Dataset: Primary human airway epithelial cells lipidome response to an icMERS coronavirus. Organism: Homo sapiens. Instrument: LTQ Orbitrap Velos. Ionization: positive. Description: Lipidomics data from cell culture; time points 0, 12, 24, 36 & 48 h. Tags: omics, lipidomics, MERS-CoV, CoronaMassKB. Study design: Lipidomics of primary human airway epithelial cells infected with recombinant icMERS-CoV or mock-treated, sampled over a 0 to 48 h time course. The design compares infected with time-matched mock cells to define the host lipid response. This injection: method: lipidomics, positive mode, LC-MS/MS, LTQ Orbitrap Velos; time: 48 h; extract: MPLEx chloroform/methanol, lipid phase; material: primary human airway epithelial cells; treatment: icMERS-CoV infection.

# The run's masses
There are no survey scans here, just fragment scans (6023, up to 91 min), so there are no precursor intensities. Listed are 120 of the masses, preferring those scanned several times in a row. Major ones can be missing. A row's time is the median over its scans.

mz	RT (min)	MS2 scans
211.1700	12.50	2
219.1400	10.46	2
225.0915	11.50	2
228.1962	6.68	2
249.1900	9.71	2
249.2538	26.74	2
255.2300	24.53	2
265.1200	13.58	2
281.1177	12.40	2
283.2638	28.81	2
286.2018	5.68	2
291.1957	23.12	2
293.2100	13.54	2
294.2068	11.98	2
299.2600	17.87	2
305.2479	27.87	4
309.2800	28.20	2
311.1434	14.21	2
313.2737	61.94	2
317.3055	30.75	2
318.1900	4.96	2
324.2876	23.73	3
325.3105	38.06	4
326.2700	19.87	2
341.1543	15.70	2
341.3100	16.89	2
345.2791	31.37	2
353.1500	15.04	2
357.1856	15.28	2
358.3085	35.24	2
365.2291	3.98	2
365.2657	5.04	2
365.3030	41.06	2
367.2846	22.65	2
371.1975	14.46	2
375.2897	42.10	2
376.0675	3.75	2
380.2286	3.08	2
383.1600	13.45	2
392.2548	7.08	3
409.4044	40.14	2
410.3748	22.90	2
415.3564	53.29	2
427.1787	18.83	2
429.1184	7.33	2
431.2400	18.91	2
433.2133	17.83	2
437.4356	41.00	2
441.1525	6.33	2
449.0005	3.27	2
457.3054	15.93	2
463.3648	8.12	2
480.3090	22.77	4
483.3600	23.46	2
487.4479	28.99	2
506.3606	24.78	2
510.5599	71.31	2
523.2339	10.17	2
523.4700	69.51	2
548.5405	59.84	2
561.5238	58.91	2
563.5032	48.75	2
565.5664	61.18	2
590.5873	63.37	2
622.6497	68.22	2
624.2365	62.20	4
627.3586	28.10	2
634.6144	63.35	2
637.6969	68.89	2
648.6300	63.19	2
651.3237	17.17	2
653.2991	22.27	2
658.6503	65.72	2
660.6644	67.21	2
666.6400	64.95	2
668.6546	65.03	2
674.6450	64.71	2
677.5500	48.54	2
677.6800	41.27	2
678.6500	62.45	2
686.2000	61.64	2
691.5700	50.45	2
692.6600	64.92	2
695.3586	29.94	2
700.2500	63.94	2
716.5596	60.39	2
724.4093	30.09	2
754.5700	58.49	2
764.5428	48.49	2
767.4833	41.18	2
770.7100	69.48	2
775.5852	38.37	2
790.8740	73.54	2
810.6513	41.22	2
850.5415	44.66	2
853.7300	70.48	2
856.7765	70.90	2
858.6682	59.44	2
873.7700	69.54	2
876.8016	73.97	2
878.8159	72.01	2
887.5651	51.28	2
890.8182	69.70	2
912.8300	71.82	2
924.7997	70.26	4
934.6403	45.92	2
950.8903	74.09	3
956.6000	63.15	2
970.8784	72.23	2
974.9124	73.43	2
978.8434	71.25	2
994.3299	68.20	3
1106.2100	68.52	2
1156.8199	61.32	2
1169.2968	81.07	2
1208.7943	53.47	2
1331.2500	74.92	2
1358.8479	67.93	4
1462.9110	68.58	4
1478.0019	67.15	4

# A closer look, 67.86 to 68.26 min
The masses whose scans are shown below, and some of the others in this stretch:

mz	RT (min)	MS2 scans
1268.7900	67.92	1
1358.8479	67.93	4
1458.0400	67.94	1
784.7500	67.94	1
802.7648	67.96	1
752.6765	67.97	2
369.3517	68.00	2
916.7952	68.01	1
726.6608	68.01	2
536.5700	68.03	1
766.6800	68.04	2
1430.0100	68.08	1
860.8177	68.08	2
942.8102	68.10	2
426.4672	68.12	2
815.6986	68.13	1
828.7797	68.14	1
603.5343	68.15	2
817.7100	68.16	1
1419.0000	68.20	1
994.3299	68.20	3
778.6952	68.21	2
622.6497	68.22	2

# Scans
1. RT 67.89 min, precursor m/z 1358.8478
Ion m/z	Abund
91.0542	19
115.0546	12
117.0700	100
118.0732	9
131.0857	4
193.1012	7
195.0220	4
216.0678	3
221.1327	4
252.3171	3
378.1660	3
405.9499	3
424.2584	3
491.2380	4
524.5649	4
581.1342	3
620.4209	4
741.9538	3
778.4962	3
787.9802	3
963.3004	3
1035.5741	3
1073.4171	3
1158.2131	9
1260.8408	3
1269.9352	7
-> By mass alone: 117.0700 C9H9+, 115.0546 C9H7+, 91.0542 C7H7+. Possible markers: 91.0542 (benzyl or tropylium). Formula: undetermined. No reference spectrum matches.

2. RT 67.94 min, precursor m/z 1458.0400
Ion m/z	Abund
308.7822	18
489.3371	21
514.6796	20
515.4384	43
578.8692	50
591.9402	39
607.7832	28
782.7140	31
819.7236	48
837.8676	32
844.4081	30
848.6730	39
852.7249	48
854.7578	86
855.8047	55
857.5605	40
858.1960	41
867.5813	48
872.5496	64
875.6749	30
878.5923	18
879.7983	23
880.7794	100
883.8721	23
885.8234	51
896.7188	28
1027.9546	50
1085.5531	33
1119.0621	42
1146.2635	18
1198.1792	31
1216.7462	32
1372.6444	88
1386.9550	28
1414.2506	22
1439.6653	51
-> Tentative composition C81H151O17P2+. This ion alone may not settle the call. Much of the strong signal is not assigned to this ion.

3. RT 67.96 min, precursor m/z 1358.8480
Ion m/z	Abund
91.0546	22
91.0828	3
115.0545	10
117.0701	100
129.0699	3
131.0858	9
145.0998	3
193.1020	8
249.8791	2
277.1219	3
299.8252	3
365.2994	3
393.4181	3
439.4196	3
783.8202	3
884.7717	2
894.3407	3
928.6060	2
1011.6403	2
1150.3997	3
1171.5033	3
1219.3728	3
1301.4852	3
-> By mass alone: 131.0858 C10H11+, 117.0701 C9H9+, 115.0545 C9H7+, 91.0546 C7H7+. Possible markers: 91.0546 (benzyl or tropylium). Formula: undetermined. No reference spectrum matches.

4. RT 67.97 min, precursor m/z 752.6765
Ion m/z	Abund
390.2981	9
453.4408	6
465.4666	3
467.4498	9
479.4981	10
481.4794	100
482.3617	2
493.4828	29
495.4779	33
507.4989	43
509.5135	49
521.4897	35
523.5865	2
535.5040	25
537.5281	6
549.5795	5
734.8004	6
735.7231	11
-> The ion is C46H90NO6+. A better scan would help confirm this.

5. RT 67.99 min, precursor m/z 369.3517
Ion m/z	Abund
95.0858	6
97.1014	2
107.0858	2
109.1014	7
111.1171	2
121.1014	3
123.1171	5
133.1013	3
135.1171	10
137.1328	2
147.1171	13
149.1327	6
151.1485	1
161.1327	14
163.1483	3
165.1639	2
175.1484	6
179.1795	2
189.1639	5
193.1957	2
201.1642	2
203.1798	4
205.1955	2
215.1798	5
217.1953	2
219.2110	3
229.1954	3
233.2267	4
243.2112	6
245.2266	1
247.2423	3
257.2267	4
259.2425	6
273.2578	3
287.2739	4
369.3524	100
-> The ion is C27H45+. Class: Steroids and steroid derivatives.
Peak assignments: 95.0858 C7H11+ | 97.1014 C7H13+ | 107.0858 C8H11+ | 109.1014 C8H13+ | 111.1171 C8H15+ | 121.1014 C9H13+ | 123.1171 C9H15+ | 133.1013 C10H13+ | 135.1171 C10H15+ | 137.1328 C10H17+ | 147.1171 C11H15+ | 149.1327 C11H17+ | 151.1485 C11H19+ | 161.1327 C12H17+ | 163.1483 C12H19+ | 165.1639 C12H21+ | 175.1484 C13H19+ loss of C14H26 | 179.1795 C13H23+ loss of C14H22 | 189.1639 C14H21+ loss of C13H24 | 193.1957 C14H25+ loss of C13H20 | 201.1642 C15H21+ loss of C12H24 | 203.1798 C15H23+ loss of C12H22 | 205.1955 C15H25+ loss of C12H20 | 215.1798 C16H23+ loss of C11H22 | 217.1953 C16H25+ loss of C11H20 | 219.2110 C16H27+ loss of C11H18 | 229.1954 C17H25+ loss of C10H20 | 233.2267 C17H29+ loss of C10H16 | 243.2112 C18H27+ loss of C9H18 | 245.2266 C18H29+ loss of C9H16 | 247.2423 C18H31+ loss of C9H14 | 257.2267 C19H29+ loss of C8H16 | 259.2425 C19H31+ loss of C8H14 | 273.2578 C20H33+ loss of C7H12 | 287.2739 C21H35+ loss of C6H10 | 369.3524 precursor

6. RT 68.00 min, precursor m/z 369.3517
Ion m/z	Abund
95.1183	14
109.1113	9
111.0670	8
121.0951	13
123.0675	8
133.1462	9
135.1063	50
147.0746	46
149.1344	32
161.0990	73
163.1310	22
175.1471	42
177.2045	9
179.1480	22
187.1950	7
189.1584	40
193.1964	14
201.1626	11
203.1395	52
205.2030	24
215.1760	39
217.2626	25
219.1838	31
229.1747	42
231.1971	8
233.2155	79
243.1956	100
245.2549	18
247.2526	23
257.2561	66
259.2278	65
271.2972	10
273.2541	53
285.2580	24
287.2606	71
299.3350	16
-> The ion is C27H45+. A better scan would help confirm this. Much of the strong signal is not assigned to this ion.

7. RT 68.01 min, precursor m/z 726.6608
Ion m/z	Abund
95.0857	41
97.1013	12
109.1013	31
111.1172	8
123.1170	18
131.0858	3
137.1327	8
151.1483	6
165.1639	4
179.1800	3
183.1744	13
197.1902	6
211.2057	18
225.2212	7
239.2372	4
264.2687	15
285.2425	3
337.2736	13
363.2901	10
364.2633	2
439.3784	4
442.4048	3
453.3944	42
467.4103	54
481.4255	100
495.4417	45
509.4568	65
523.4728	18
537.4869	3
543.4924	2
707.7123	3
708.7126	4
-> Level 3: TG 41:0 | C44H84O6 | [M+NH4]+. Sum composition; the individual chains are not resolved.
Peak assignments: 95.0857 C7H11+ | 97.1013 C7H13+ | 109.1013 C8H13+ | 111.1172 C8H15+ | 123.1170 C9H15+ | 137.1327 C10H17+ | 151.1483 C11H19+ | 183.1744 C12H23O+ | 197.1902 C13H25O+ | 211.2057 C14H27O+ | 225.2212 C15H29O+ | 239.2372 C16H31O+ | 264.2687 C18H34N+ | 337.2736 C21H37O3+ | 363.2901 C23H39O3+ | 453.3944 C28H53O4+ | 467.4103 C29H55O4+ | 481.4255 C30H57O4+ | 495.4417 C31H59O4+ | 509.4568 C32H61O4+ | 523.4728 C33H63O4+

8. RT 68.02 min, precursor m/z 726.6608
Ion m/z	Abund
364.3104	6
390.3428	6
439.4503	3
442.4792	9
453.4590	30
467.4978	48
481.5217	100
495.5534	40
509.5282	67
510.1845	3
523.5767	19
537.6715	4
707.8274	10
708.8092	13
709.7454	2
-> Tentative composition C44H88NO6+.
Peak assignments: 495.5534 C34H71O+ | 509.5282 C34H69O2+

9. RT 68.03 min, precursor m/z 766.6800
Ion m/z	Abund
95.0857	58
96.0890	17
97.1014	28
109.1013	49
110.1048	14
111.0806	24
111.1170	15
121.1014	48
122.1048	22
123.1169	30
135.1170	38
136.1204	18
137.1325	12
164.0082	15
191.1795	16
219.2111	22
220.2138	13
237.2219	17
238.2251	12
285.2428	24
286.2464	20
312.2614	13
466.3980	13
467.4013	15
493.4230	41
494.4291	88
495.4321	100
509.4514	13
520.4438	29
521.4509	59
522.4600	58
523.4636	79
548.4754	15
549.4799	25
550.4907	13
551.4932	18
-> By mass alone: 137.1325 C10H17+, 135.1170 C10H15+, 123.1169 C9H15+, 121.1014 C9H13+, 111.1170 C8H15+, 109.1013 C8H13+, 97.1014 C7H13+, 95.0857 C7H11+. Formula: undetermined. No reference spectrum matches.

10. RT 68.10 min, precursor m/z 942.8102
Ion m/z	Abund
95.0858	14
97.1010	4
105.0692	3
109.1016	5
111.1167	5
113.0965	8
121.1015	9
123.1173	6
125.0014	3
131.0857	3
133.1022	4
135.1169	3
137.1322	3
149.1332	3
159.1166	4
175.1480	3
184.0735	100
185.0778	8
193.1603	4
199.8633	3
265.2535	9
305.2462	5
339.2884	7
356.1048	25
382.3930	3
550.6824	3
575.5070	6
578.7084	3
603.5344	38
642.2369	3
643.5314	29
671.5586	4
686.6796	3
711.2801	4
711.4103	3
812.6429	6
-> By mass alone: 123.1173 C9H15+, 121.1015 C9H13+, 113.0965 C7H13O+, 111.1167 C8H15+, 109.1016 C8H13+, 95.0858 C7H11+. Formula: undetermined. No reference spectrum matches.

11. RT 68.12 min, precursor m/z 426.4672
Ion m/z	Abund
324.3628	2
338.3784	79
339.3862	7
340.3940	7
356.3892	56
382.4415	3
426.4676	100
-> The ion is C28H60NO+.
Peak assignments: 338.3784 C23H48N+ loss of C5H12O | 340.3940 C23H50N+ loss of C5H10O | 356.3892 C23H50NO+ loss of C5H10 | 426.4676 precursor

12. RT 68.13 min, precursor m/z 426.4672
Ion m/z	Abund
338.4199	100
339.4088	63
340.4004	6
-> Tentative composition C28H60NO+. Much of the strong signal is not assigned to this ion.

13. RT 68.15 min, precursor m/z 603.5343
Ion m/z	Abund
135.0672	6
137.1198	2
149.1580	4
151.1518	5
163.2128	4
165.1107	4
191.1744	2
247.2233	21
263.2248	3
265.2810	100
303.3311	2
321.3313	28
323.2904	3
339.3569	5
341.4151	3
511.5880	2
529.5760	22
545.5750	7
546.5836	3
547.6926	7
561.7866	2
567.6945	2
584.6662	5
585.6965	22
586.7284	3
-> Tentative composition C39H71O4+.

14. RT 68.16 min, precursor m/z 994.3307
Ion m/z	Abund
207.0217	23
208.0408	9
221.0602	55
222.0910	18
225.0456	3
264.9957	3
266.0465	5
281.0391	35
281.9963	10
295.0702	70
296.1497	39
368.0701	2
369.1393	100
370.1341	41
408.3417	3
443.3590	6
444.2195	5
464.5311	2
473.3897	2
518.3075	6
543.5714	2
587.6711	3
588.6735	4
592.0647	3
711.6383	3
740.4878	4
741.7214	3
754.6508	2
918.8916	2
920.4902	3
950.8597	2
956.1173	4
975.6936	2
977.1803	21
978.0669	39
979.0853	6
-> Reads as siloxane background ion. A better scan would help confirm this.

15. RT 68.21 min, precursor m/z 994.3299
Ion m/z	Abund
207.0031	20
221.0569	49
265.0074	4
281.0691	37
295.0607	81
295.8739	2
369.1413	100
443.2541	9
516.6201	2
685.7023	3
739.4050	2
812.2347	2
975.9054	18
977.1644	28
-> Reads as siloxane background ion. A better scan would help confirm this.

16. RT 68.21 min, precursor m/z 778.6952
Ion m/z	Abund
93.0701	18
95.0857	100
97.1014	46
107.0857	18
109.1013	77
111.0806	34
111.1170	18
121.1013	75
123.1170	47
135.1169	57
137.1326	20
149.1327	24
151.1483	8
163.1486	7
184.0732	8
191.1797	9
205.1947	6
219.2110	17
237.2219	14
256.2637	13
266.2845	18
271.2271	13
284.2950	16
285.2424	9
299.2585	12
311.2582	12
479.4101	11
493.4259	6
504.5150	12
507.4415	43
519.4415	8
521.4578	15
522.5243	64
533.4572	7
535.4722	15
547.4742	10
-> Tentative composition C48H92NO6+. Class: Glycerolipids.
Peak assignments: 93.0701 C7H9+ | 95.0857 C7H11+ | 97.1014 C7H13+ | 107.0857 C8H11+ | 109.1013 C8H13+ | 111.0806 C7H11O+ | 111.1170 C8H15+ | 121.1013 C9H13+ | 123.1170 C9H15+ | 135.1169 C10H15+ | 137.1326 C10H17+ | 149.1327 C11H17+ | 151.1483 C11H19+ | 163.1486 C12H19+ | 191.1797 C14H23+ | 205.1947 C15H25+ | 219.2110 C16H27+ | 237.2219 C16H29O+ | 256.2637 C16H34NO+ | 266.2845 C18H36N+ | 271.2271 C16H31O3+ | 284.2950 C18H38NO+ | 285.2424 C17H33O3+ | 299.2585 C18H35O3+ | 311.2582 C19H35O3+ | 479.4101 C30H55O4+ | 493.4259 C31H57O4+ | 504.5150 C34H66NO+ | 507.4415 C32H59O4+ | 519.4415 C33H59O4+ | 521.4578 C33H61O4+ | 522.5243 C34H68NO2+ | 533.4572 C34H61O4+ | 535.4722 C34H63O4+ | 547.4742 C35H63O4+

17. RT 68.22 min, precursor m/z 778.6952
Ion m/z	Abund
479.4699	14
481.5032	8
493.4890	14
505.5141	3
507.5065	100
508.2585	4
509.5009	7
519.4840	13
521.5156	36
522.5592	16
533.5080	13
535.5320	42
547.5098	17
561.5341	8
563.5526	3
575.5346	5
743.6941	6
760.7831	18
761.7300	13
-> Tentative composition C48H92NO6+. A better scan would help confirm this.

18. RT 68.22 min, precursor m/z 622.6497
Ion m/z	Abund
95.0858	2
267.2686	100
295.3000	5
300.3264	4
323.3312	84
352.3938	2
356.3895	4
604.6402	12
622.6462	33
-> Tentative composition C41H84NO2+.
Peak assignments: 267.2686 C18H35O+ | 295.3000 C20H39O+ | 300.3264 C19H42NO+ | 323.3312 C22H43O+ | 356.3895 C23H50NO+ | 604.6402 C41H82NO+ loss of H2O | 622.6462 precursor

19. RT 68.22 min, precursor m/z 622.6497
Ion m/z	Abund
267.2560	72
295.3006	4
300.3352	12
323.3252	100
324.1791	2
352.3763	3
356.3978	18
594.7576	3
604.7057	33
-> Tentative composition C41H84NO2+. A better scan would help confirm this. Much of the strong signal is not assigned to this ion.

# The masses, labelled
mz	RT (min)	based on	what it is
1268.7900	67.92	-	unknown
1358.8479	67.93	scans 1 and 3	unknown
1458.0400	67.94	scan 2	tentatively C81H151O17P2+ (the spectrum may be mixed)
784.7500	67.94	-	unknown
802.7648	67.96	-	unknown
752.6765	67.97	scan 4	probably C46H90NO6+
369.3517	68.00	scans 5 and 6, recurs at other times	C27H45+ (perhaps background, or a peak's tail)
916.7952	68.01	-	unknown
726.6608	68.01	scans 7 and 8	TG 41:0, C44H84O6 [M+NH4]+
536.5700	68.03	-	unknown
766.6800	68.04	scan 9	unknown
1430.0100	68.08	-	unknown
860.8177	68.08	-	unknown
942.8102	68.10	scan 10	unknown
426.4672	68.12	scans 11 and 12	C28H60NO+
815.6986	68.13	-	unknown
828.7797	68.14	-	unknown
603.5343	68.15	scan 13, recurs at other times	tentatively C39H71O4+ (perhaps background, or a peak's tail)
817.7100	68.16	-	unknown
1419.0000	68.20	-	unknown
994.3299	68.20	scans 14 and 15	probably a siloxane background ion
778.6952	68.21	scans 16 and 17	tentatively C48H92NO6+
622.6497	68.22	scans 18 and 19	tentatively C41H84NO2+